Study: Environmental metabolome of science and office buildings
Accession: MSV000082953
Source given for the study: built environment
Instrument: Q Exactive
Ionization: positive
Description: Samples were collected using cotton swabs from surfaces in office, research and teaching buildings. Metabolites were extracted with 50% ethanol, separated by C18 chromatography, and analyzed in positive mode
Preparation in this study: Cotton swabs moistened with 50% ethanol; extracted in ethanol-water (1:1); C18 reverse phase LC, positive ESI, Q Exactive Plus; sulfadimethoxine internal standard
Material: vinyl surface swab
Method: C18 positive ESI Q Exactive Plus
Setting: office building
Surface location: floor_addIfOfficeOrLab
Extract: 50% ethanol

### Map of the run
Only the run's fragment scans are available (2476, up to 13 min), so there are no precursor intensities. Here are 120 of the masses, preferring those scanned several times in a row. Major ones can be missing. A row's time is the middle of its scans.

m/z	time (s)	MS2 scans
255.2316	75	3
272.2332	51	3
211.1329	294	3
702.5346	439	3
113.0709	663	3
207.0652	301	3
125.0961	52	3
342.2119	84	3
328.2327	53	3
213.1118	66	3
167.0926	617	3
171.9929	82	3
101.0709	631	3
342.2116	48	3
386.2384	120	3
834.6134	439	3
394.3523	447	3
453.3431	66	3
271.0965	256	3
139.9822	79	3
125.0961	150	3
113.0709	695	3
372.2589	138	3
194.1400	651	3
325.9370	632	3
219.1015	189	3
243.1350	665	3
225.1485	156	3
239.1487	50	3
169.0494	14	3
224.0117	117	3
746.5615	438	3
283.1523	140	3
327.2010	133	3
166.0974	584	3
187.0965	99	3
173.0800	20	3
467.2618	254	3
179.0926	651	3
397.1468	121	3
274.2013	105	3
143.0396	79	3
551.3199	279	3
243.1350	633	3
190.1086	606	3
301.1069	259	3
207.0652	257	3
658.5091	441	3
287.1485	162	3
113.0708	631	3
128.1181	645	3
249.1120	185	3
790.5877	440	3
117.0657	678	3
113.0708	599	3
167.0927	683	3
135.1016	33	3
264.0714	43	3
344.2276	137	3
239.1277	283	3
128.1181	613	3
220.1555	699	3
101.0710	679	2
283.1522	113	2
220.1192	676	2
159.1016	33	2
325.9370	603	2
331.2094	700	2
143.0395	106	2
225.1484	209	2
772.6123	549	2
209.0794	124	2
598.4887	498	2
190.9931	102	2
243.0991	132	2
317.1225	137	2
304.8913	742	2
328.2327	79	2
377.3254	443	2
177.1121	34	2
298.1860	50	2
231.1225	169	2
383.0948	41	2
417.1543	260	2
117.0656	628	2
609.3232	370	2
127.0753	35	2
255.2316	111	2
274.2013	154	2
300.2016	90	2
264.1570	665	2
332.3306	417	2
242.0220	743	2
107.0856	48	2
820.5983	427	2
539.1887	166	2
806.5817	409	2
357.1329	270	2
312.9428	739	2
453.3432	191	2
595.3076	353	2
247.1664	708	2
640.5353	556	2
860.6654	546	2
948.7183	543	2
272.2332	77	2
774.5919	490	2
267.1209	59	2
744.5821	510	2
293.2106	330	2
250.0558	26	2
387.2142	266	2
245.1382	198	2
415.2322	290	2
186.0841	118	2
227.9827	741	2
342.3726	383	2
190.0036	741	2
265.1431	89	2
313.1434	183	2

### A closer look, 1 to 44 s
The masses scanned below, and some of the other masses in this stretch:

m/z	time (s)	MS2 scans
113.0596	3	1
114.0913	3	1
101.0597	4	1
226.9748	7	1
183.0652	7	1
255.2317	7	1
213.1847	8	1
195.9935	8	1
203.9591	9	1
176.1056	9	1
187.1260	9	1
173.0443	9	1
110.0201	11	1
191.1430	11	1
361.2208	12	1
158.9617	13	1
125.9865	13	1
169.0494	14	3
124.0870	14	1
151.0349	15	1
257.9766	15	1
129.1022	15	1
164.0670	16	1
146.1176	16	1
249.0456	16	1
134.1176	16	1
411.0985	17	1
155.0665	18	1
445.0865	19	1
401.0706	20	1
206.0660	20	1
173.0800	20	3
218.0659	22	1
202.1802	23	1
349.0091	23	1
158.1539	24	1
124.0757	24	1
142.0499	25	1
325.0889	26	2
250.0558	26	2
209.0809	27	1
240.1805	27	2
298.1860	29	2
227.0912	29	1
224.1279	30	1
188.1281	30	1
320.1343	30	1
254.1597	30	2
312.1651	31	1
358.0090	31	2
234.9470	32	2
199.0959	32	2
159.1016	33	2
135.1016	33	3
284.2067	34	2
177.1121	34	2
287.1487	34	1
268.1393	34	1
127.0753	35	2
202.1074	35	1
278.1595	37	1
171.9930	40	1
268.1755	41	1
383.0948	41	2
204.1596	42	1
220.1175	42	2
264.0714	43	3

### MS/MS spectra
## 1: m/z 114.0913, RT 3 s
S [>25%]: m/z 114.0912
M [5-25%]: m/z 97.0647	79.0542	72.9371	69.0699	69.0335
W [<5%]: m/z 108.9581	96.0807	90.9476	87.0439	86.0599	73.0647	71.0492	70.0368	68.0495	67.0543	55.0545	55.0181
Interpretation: The ion is C6H12NO+.
Annotated peaks: 55.0181 C3H3O+ (loss of C3H9N) | 55.0545 C4H7+ (loss of C2H5NO) | 67.0543 C5H7+ (loss of CH5NO) | 68.0495 C4H6N+ (loss of C2H6O) | 69.0335 C4H5O+ (loss of C2H7N) | 69.0699 C5H9+ (loss of CH3NO) | 71.0492 C4H7O+ (loss of C2H5N) | 73.0647 C4H9O+ (loss of C2H3N) | 79.0542 C6H7+ (loss of H2O + NH3) | 86.0599 C4H8NO+ (loss of C2H4) | 96.0807 C6H10N+ (loss of H2O) | 97.0647 C6H9O+ (loss of NH3) | 114.0912 precursor

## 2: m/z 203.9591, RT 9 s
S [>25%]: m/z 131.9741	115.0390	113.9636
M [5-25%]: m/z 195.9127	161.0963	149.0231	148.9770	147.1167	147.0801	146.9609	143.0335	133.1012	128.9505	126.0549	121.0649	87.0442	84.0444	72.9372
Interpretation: Probably not a sample metabolite as such: iron adduct ion, FeC4H6NO5+.

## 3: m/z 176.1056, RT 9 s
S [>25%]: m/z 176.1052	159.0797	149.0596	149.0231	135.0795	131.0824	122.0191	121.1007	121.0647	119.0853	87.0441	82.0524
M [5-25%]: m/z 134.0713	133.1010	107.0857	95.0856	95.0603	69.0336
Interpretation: Mass differences fit NH3 to 159.0797, HNCO to 133.1010. Low-mass fragments fit 134.0713 C7H8N3+, 133.1010 C10H13+, 121.1007 C9H13+, 121.0647 C8H9O+, 119.0853 C9H11+, 107.0857 C8H11+, 95.0856 C7H11+, 69.0336 C4H5O+.

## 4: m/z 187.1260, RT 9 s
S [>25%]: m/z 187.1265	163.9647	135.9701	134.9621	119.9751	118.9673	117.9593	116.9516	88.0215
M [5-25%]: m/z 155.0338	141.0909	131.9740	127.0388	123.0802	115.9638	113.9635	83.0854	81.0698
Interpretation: Likely inorganic or metal-containing ion. A better scan would help confirm this.

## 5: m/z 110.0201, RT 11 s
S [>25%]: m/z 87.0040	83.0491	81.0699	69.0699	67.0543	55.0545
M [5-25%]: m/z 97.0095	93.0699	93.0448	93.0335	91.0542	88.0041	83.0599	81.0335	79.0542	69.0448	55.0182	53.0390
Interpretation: Low-mass fragments fit 55.0182 C3H3O+.

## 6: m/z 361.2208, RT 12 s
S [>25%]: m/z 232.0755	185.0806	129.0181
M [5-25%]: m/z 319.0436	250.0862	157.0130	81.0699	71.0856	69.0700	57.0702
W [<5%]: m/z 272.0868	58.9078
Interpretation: [M+H]+ of C18H32O7, probably Tributyl citrate, CCCCOC(=O)CC(O)(CC(=O)OCCCC)C(=O)OCCCC. Likely class: Carboxylic acids and derivatives.
Annotated peaks: 57.0702 C4H9+ (piece *CCCC) | 69.0700 C5H9+ | 71.0856 C5H11+ | 81.0699 C6H9+ | 129.0181 C5H5O4+ | 157.0130 C6H5O5+ | 185.0806 C9H13O4+
Chance of each structure for C18H32O7 [M+H]+: 0.79 Tributyl citrate, CCCCOC(=O)CC(O)(CC(=O)OCCCC)C(=O)OCCCC | 0.05 tris(2-methylpropyl) 2-hydroxypropane-1,2,3-tricarboxylate, CC(C)COC(=O)CC(O)(CC(=O)OCC(C)C)C(=O)OCC(C)C | 0.16 something else

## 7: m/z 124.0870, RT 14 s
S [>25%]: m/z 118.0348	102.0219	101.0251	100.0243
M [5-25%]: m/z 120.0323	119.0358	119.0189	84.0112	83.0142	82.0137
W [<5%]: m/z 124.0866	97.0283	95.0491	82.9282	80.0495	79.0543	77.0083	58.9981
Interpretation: Tentative composition C6H10N3+. The call may need more than this one scan. Some main peaks are unassigned, so the spectrum may be mixed.

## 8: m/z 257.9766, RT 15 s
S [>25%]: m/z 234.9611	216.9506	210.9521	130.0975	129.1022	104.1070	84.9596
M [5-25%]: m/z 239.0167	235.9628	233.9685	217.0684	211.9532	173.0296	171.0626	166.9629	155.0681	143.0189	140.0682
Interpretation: Unassigned.

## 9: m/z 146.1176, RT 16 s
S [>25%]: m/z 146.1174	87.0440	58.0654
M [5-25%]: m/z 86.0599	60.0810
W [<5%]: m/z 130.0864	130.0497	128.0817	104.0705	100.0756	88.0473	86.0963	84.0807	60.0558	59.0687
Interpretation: [M]+ of C7H16NO2; best candidate, uncertain: Deoxycarnitine, C[N+](C)(C)CCCC(=O)O.
Annotated peaks: 58.0654 C3H8N+ (loss of C4H8O2) | 60.0810 C3H10N+ (loss of C4H6O2) | 86.0599 C4H8NO+ (loss of C3H8O) | 87.0440 C4H7O2+ (loss of C3H9N) | 146.1174 precursor
Chance of each structure for C7H16NO2 [M]+: 0.64 Deoxycarnitine, C[N+](C)(C)CCCC(=O)O | 0.16 Acetylcholine, CC(=O)OCC[N+](C)(C)C | 0.20 something else

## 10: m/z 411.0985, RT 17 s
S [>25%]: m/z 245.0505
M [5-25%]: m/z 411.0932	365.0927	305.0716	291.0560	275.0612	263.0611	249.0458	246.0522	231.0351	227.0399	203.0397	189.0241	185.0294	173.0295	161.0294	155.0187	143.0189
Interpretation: Candidate ion formulas, none certain: C15H24ClN2O7S+, score 0.08.

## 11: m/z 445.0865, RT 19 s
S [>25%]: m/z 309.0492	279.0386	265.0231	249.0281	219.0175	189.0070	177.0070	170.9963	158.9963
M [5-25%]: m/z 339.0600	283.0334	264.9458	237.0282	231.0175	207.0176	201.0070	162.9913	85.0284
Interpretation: Mass differences fit C6H12O6 to 265.0231. Low-mass fragments fit 85.0284 C4H5O2+.

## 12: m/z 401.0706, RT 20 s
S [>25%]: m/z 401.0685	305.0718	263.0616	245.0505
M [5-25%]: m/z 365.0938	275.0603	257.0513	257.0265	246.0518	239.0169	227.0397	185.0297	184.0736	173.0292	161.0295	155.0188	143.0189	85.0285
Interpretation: Candidate ion formulas, none certain: C13H19N2NaO9P+, score 0.10. Mass differences fit C6H10O5 to 239.0169. Low-mass fragments fit 85.0285 C4H5O2+.

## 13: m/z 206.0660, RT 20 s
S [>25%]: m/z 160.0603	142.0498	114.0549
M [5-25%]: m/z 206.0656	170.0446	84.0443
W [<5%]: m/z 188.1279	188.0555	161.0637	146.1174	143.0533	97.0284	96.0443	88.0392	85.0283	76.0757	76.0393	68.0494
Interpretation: [M+H]+ of C7H11NO6; best candidate, uncertain: 2-(carboxymethylamino)pentanedioic acid, O=C(O)CCC(NCC(=O)O)C(=O)O. Likely class: Carboxylic acids and derivatives.
Annotated peaks: 84.0443 C4H6NO+ | 85.0283 C4H5O2+ | 96.0443 C5H6NO+ | 114.0549 C5H8NO2+ (loss of C2H4O4) | 142.0498 C6H8NO3+ (loss of CH2O2 + H2O) | 160.0603 C6H10NO4+ (loss of CH2O2) | 170.0446 C7H8NO4+ (loss of 2 H2O) | 206.0656 precursor
Chance of each structure for C7H11NO6 [M+H]+: 0.56 2-(carboxymethylamino)pentanedioic acid, O=C(O)CCC(NCC(=O)O)C(=O)O | 0.44 something else

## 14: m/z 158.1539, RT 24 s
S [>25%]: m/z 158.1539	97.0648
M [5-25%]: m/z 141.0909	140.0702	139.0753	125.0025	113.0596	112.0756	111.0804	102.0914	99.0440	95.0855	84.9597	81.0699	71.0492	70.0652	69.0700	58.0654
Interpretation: Ion C9H20NO+, likely [M+H]+ of C9H19NO; structure open.

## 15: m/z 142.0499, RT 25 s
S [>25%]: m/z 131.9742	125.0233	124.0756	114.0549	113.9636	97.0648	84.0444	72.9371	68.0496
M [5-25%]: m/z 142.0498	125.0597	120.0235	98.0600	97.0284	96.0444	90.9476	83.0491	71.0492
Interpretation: Tentative composition C6H8NO3+.

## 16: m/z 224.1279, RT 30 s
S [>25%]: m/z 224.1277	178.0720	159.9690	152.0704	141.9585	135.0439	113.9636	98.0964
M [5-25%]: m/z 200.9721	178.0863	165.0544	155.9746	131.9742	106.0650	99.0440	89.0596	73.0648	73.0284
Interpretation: Tentative composition C12H18NO3+.
Annotated peaks: 73.0284 C3H5O2+ | 73.0648 C4H9O+ | 98.0964 C6H12N+ | 99.0440 C5H7O2+ | 106.0650 C7H8N+ | 135.0439 C8H7O2+ (loss of C4H11NO) | 152.0704 C8H10NO2+ (loss of C4H8O) | 165.0544 C9H9O3+ (loss of C3H9N) | 178.0863 C10H12NO2+ (loss of C2H6O) | 224.1277 precursor

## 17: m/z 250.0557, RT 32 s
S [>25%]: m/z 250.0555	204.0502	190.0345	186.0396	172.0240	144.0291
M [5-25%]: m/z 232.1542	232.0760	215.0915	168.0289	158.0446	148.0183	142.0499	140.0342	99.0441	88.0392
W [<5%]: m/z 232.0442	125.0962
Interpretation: [M+H]+ of C8H11NO8; a weak lead is 2-(1,2-dicarboxyethylamino)butanedioic acid, O=C(O)CC(NC(CC(=O)O)C(=O)O)C(=O)O or something close to it. Likely class: Carboxylic acids and derivatives.
Annotated peaks: 88.0392 C3H6NO2+ | 99.0441 C5H7O2+ | 140.0342 C6H6NO3+ | 142.0499 C6H8NO3+ | 144.0291 C5H6NO4+ | 158.0446 C6H8NO4+ (loss of C2H4O4) | 168.0289 C7H6NO4+ | 172.0240 C6H6NO5+ (loss of C2H6O3) | 186.0396 C7H8NO5+ (loss of CH2O2 + H2O) | 190.0345 C6H8NO6+ (loss of C2H4O2) | 204.0502 C7H10NO6+ (loss of CH2O2) | 232.0442 C8H10NO7+ (loss of H2O) | 250.0555 precursor
Chance of each structure for C8H11NO8 [M+H]+: 0.32 2-(1,2-dicarboxyethylamino)butanedioic acid, O=C(O)CC(NC(CC(=O)O)C(=O)O)C(=O)O | 0.05 2-[(2S)-2-amino-3-carboxypropanoyl]oxybutanedioic acid, NC(CC(=O)O)C(=O)OC(CC(=O)O)C(=O)O | 0.63 something else

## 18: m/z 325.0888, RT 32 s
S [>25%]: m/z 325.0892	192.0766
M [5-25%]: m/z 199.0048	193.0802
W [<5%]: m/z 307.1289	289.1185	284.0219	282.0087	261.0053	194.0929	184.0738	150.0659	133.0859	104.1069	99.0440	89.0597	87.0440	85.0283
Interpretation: The ion is C13H18NaO8+. This ion alone may not settle the call.

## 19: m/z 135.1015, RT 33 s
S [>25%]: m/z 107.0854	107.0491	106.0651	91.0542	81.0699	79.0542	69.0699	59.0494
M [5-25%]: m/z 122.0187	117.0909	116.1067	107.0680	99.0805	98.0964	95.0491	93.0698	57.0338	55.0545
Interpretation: Ion C6H15O3+, likely [M+H]+ of C6H14O3; structure open.

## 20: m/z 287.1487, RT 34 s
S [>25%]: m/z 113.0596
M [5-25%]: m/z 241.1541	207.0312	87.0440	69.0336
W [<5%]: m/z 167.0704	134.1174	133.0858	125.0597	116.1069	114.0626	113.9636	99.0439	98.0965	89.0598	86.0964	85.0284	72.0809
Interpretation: [M+H]+ of C14H22O6; a weak lead is C=C(C)C(=O)OCCOCCOCCOC(=O)C(=C)C or something close to it.
Annotated peaks: 69.0336 C4H5O+ | 87.0440 C4H7O2+ | 113.0596 C6H9O2+
Chance of each structure for C14H22O6 [M+H]+: 0.38 C=C(C)C(=O)OCCOCCOCCOC(=O)C(=C)C | 0.62 something else

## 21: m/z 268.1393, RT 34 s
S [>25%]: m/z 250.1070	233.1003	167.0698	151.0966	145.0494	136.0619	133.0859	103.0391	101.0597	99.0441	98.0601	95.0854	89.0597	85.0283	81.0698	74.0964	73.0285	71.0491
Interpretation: Tentative composition C10H22NO7+. A better scan would help confirm this.
Annotated peaks: 71.0491 C4H7O+ | 73.0285 C3H5O2+ | 74.0964 C4H12N+ | 81.0698 C6H9+ | 85.0283 C4H5O2+ | 89.0597 C4H9O2+ | 95.0854 C7H11+ | 98.0601 C5H8NO+ | 99.0441 C5H7O2+ | 101.0597 C5H9O2+ | 103.0391 C4H7O3+ | 133.0859 C6H13O3+ | 145.0494 C6H9O4+ | 151.0966 C6H15O4+ | 167.0698 C9H11O3+

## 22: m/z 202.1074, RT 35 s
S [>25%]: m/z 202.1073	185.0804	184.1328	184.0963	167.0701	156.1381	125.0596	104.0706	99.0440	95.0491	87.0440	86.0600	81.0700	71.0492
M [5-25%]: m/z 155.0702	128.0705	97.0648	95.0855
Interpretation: [M+H]+ of C9H15NO4; best candidate, uncertain: 4-(4-oxopentanoylamino)butanoic acid, CC(=O)CCC(=O)NCCCC(=O)O.
Annotated peaks: 71.0492 C4H7O+ | 81.0700 C6H9+ | 86.0600 C4H8NO+ | 87.0440 C4H7O2+ | 95.0491 C6H7O+ | 95.0855 C7H11+ | 97.0648 C6H9O+ | 99.0440 C5H7O2+ | 104.0706 C4H10NO2+ (loss of C5H6O2) | 125.0596 C7H9O2+ (loss of C2H7NO2) | 128.0705 C6H10NO2+ (loss of C3H6O2) | 155.0702 C8H11O3+ (loss of CH5NO) | 167.0701 C9H11O3+ (loss of H2O + NH3) | 184.0963 C9H14NO3+ (loss of H2O) | 185.0804 C9H13O4+ (loss of NH3) | 202.1073 precursor
Chance of each structure for C9H15NO4 [M+H]+: 0.61 4-(4-oxopentanoylamino)butanoic acid, CC(=O)CCC(=O)NCCCC(=O)O | 0.39 something else

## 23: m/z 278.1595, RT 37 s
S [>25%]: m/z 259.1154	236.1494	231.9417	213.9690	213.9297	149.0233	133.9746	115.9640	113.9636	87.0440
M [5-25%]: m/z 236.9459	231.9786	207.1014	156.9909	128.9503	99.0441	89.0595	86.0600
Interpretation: The ion is C12H24NO6+. A better scan would help confirm this.

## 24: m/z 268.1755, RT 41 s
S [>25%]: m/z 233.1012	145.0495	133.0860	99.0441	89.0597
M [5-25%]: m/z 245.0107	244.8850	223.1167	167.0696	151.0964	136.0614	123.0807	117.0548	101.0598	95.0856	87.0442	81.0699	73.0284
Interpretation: Ion C11H26NO6+, likely [M+NH4]+ of C11H22O6; structure open.
Annotated peaks: 73.0284 C3H5O2+ | 81.0699 C6H9+ | 87.0442 C4H7O2+ | 89.0597 C4H9O2+ | 95.0856 C7H11+ | 99.0441 C5H7O2+ | 101.0598 C5H9O2+ | 117.0548 C5H9O3+ | 123.0807 C8H11O+ | 133.0860 C6H13O3+ | 145.0495 C6H9O4+ | 151.0964 C6H15O4+ | 223.1167 C9H19O6+ (loss of C2H7N)

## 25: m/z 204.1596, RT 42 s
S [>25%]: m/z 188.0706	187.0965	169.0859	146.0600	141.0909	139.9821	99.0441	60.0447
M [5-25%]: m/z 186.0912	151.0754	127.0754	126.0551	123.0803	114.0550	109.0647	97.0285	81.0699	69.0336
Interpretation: Tentative composition C10H22NO3+. The call may need more than this one scan. Some main peaks are unassigned, so the spectrum may be mixed.

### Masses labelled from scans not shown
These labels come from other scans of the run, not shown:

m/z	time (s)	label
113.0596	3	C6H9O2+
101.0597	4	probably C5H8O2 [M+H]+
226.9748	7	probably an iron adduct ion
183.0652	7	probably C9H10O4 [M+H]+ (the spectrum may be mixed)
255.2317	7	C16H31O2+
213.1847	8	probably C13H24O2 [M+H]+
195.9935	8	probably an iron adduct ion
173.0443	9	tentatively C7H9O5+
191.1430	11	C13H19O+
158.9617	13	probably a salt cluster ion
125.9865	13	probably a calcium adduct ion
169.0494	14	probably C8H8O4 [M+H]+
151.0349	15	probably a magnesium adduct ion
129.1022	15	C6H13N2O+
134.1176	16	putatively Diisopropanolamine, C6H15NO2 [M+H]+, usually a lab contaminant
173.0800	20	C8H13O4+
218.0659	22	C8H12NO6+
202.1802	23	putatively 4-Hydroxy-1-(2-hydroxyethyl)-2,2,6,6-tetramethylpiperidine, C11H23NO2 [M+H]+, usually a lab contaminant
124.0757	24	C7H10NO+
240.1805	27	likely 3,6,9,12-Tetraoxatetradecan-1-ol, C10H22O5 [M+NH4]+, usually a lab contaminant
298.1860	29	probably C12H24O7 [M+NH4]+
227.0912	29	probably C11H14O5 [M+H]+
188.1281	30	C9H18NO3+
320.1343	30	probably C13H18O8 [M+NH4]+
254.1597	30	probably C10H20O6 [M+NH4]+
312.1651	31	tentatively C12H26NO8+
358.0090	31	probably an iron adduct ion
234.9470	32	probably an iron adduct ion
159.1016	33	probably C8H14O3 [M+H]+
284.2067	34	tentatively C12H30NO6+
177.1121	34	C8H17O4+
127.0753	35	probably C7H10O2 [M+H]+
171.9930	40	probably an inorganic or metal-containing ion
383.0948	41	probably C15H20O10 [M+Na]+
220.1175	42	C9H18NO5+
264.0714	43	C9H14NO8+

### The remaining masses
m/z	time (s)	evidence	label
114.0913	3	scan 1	C6H12NO+
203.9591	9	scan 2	probably an iron adduct ion
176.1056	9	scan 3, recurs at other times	unknown (perhaps background, or a peak's tail)
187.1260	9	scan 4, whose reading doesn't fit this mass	unknown
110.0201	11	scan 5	unknown
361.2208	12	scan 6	likely Tributyl citrate, C18H32O7 [M+H]+, usually a lab contaminant
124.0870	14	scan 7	tentatively C6H10N3+ (the spectrum may be mixed)
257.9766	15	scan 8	unknown
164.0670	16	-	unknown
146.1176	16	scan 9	tentatively Deoxycarnitine, C7H16NO2 [M]+
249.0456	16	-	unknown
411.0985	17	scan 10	unknown
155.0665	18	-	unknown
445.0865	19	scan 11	unknown
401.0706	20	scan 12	unknown
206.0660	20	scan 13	tentatively 2-(carboxymethylamino)pentanedioic acid, C7H11NO6 [M+H]+
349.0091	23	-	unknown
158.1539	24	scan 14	probably C9H19NO [M+H]+
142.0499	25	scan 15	tentatively C6H8NO3+
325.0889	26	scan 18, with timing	probably [M+Na]+ of the molecule that gives 320.1343 (C13H18O8)
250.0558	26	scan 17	tentatively 2-(1,2-dicarboxyethylamino)butanedioic acid or an isomer, C8H11NO8 [M+H]+
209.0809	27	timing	probably [M+H-H2O]+ of the molecule that gives 227.0912 (C11H14O5)
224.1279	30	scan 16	tentatively C12H18NO3+
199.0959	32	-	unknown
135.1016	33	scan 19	probably C6H14O3 [M+H]+
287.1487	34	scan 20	tentatively C=C(C)C(=O)OCCOCCOCCOC(=O)C(=C)C or an isomer, C14H22O6 [M+H]+, usually a lab contaminant
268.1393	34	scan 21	tentatively C10H22NO7+
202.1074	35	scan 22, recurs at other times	tentatively 4-(4-oxopentanoylamino)butanoic acid, C9H15NO4 [M+H]+ (perhaps background, or a peak's tail)
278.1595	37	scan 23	probably C12H24NO6+
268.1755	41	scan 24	probably C11H22O6 [M+NH4]+
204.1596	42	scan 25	tentatively C10H22NO3+ (the spectrum may be mixed)

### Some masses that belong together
- At 29 s, 2 masses probably come from one molecule, C11H14O5: 227.0912 [M+H]+ and 209.0809 [M+H-H2O]+.
- At 30 s, 2 masses probably come from one molecule, C13H18O8: 320.1343 [M+NH4]+ and 325.0889 [M+Na]+.